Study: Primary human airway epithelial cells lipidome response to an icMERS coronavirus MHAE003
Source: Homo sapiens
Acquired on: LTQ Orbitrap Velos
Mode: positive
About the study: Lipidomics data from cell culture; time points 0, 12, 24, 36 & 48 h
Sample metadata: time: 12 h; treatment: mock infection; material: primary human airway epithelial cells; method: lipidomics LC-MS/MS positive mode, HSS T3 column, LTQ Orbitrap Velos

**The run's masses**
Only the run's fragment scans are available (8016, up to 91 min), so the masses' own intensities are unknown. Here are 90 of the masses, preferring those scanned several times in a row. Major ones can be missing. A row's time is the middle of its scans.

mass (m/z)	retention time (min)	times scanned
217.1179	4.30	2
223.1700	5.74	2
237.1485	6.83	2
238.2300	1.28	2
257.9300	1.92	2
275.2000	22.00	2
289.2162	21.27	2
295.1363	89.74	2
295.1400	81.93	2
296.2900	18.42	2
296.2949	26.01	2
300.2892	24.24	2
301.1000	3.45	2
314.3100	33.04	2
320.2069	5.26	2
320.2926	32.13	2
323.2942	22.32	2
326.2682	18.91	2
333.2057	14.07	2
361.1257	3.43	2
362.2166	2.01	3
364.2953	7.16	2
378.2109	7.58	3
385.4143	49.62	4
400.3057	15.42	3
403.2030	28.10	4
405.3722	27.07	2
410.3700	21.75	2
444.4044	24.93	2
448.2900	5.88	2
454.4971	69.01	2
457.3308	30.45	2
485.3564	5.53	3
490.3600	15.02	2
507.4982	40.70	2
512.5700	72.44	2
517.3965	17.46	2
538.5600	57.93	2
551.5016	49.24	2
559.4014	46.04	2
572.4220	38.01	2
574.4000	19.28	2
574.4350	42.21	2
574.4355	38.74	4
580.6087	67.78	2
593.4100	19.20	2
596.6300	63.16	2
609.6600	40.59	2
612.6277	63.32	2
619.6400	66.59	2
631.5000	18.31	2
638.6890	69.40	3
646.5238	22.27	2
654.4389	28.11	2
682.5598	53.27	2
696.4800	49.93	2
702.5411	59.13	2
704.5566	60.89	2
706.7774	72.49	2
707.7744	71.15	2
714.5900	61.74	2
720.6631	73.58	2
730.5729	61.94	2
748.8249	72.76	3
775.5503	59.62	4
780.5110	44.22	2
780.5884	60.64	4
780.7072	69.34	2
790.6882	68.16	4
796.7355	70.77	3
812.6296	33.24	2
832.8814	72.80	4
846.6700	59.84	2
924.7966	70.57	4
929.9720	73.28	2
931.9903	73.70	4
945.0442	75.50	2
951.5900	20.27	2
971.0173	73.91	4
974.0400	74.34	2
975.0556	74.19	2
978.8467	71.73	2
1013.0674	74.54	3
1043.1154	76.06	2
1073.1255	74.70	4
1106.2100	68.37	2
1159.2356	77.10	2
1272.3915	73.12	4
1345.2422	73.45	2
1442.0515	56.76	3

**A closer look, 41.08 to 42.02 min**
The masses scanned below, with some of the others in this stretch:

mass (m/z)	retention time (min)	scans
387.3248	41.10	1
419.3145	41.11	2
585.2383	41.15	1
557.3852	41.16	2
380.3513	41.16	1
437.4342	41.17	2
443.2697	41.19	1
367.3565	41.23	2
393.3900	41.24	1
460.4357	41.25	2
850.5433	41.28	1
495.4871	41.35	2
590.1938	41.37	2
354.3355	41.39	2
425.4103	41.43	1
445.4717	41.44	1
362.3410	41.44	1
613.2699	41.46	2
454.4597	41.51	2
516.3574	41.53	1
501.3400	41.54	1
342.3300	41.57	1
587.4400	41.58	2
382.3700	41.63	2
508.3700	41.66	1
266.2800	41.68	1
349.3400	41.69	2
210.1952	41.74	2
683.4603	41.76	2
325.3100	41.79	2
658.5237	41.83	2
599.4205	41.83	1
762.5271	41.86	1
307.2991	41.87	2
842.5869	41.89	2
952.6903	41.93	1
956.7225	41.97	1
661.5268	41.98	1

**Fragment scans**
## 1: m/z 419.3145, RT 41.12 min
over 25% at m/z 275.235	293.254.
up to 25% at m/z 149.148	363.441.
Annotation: The ion is C26H43O4+. (p = 0.92).
Assigned peaks:
  275.235 C19H31O+ loss of C7H12O3

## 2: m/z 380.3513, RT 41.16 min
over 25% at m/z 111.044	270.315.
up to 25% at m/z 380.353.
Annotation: Ion C24H46NO2+, likely [M+H]+ of C24H45NO2; structure open. (p = 0.92).
Assigned peaks:
  111.044 C6H7O2+
  270.315 C18H40N+ loss of C6H6O2
  380.353 C24H46NO2+ precursor
Ranked candidates for C24H45NO2 [M+H]+:
  0.23 CCCCCCCCCCCCCCCCCCNCc1ccc(CO)o1 (in silico)
  0.77 other

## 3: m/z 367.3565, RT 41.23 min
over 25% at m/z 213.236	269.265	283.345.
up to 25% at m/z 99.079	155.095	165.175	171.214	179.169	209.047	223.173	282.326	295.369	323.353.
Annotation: The ion is C24H47O2+. A better scan would help confirm this. Much of the strong signal is not assigned to this ion.

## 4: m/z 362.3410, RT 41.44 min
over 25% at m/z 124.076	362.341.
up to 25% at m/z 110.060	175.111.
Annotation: Ion C24H44NO+, likely [M+H]+ of C24H43NO; structure open. (p = 0.94).
Assigned peaks:
  110.060 C6H8NO+
  124.076 C7H10NO+
  175.111 C12H15O+
  362.341 C24H44NO+ precursor
Ranked candidates for C24H43NO [M+H]+:
  0.08 4-(octadecylamino)phenol, CCCCCCCCCCCCCCCCCCNc1ccc(O)cc1 (in silico)
  0.06 2-(octadecylamino)phenol, CCCCCCCCCCCCCCCCCCNc1ccccc1O
  0.86 other

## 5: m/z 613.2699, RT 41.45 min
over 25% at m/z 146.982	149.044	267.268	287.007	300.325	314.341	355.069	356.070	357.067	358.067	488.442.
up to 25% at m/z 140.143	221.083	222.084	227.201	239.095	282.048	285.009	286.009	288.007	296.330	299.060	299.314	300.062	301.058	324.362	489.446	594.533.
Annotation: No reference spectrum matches. Formula: undetermined. Fragments with one fitting formula: 140.143 C9H18N+.

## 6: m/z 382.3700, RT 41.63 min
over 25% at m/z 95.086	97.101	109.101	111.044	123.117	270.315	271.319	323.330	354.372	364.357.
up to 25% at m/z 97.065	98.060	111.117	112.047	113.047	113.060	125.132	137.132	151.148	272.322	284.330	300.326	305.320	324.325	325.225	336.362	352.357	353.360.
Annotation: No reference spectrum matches. Formula: undetermined. Fragments with one fitting formula: 151.148 C11H19+, 137.132 C10H17+, 125.132 C9H17+, 123.117 C9H15+, 111.117 C8H15+, 109.101 C8H13+, 97.101 C7H13+, 95.086 C7H11+.

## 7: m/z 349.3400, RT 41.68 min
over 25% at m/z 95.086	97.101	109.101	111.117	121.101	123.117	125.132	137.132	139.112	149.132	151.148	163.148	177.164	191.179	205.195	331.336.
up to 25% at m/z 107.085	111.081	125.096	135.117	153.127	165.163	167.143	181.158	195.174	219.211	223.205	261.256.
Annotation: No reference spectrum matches. Formula: undetermined. Fragments with one fitting formula: 149.132 C11H17+, 137.132 C10H17+, 135.117 C10H15+, 125.132 C9H17+, 123.117 C9H15+, 121.101 C9H13+, 111.117 C8H15+, 109.101 C8H13+, 107.085 C8H11+, 97.101 C7H13+, 95.086 C7H11+.

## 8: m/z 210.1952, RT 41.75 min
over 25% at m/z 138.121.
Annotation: The ion is C12H24N3+. A better scan would help confirm this. Much of the strong signal is not assigned to this ion.

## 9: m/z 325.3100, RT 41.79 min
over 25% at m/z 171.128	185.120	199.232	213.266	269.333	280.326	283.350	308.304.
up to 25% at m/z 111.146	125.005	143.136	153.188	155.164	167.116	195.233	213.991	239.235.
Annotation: The ion is C21H41O2+. A better scan would help confirm this. Much of the strong signal is not assigned to this ion.

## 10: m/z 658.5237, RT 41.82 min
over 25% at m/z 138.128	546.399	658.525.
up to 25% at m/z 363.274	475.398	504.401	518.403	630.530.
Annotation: Reads as inorganic or metal-containing ion. A better scan would help confirm this. (p = 0.78)

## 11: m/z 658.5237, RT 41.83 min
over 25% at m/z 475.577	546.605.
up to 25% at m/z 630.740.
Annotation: Reads as inorganic or metal-containing ion. A better scan would help confirm this. (p = 0.78)

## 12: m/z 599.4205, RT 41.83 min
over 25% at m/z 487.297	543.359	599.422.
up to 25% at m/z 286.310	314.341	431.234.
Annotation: Ion C37H60O4P+, likely [M+H]+ of C37H59O4P; structure open. (p = 0.84).
Assigned peaks:
  431.234 C25H36O4P+ loss of C12H24
  487.297 C29H44O4P+ loss of C8H16
  543.359 C33H52O4P+ loss of C4H8
  599.422 C37H60O4P+ precursor

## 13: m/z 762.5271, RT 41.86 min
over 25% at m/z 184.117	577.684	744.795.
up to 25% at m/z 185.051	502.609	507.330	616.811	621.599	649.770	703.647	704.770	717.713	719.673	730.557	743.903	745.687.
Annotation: The ion is C40H77NO10P+. A better scan would help confirm this. Much of the strong signal is not assigned to this ion.

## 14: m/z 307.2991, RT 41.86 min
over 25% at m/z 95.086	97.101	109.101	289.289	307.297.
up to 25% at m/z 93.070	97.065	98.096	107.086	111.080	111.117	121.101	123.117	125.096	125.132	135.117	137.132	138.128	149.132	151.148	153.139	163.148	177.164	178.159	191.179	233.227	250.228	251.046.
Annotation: The ion is C21H39O+. (p = 1.00).
Assigned peaks:
  93.070 C7H9+
  95.086 C7H11+
  97.065 C6H9O+
  97.101 C7H13+
  107.086 C8H11+
  109.101 C8H13+ loss of C13H26O
  111.080 C7H11O+ loss of C14H28
  111.117 C8H15+ loss of C13H24O
  121.101 C9H13+ loss of C12H26O
  123.117 C9H15+ loss of C12H24O
  125.096 C8H13O+ loss of C13H26
  125.132 C9H17+ loss of C12H22O
  135.117 C10H15+ loss of C11H24O
  137.132 C10H17+ loss of C11H22O
  149.132 C11H17+ loss of C10H22O
  151.148 C11H19+ loss of C10H20O
  163.148 C12H19+ loss of C9H20O
  177.164 C13H21+ loss of C8H18O
  191.179 C14H23+ loss of C7H16O
  233.227 C17H29+ loss of C4H10O
  289.289 C21H37+ loss of H2O
  307.297 C21H39O+ precursor

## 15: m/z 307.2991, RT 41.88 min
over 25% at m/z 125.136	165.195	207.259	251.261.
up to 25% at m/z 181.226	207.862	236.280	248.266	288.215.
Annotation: The ion is C21H39O+. A better scan would help confirm this. Much of the strong signal is not assigned to this ion.

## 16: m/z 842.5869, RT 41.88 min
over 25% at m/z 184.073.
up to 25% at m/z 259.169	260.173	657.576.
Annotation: Ion C46H85NO10P+, likely [M+H]+ of C46H84NO10P; structure open. (p = 0.88). Likely class: Glycerophospholipids.
Assigned peaks:
  184.073 C5H15NO4P+
  259.169 C17H23O2+

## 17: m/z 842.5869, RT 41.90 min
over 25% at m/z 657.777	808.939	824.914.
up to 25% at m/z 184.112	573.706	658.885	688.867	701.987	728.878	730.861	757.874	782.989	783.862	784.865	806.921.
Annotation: Ion formula probably C46H85NO10P+. A better scan would help confirm this. Much of the strong signal is not assigned to this ion.

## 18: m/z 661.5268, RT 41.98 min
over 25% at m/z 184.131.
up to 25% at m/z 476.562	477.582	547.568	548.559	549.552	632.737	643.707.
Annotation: Ion formula probably C36H74N2O6P+. A better scan would help confirm this. Much of the strong signal is not assigned to this ion.

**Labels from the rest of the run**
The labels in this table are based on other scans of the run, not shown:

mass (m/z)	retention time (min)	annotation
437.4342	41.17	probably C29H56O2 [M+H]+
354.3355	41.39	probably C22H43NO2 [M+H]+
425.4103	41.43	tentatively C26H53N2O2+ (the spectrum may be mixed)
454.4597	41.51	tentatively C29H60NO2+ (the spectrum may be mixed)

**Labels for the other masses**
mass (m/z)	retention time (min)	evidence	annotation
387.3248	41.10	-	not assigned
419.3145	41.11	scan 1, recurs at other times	C26H43O4+ (perhaps background, or a peak's tail)
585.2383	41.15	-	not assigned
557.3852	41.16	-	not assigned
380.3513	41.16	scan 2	probably C24H45NO2 [M+H]+
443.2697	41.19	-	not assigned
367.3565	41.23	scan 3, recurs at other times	probably C24H47O2+ (the spectrum may be mixed) (perhaps background, or a peak's tail)
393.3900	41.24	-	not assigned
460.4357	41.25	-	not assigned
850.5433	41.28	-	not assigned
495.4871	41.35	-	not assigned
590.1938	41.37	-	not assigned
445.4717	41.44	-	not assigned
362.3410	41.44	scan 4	probably C24H43NO [M+H]+
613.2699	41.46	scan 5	not assigned
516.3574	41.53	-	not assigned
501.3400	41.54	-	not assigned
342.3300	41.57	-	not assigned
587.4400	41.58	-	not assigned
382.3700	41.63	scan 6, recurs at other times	not assigned (perhaps background, or a peak's tail)
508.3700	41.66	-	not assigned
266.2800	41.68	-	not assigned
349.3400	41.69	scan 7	not assigned
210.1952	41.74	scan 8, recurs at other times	probably C12H24N3+ (the spectrum may be mixed) (perhaps background, or a peak's tail)
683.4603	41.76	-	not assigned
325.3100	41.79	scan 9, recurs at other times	probably C21H41O2+ (the spectrum may be mixed) (perhaps background, or a peak's tail)
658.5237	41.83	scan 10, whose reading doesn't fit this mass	not assigned
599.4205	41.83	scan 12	probably C37H59O4P [M+H]+
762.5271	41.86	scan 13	probably C40H77NO10P+ (the spectrum may be mixed)
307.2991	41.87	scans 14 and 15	C21H39O+
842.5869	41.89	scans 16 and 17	probably C46H84NO10P [M+H]+
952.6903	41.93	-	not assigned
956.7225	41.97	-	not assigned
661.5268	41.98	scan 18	tentatively C36H74N2O6P+ (the spectrum may be mixed)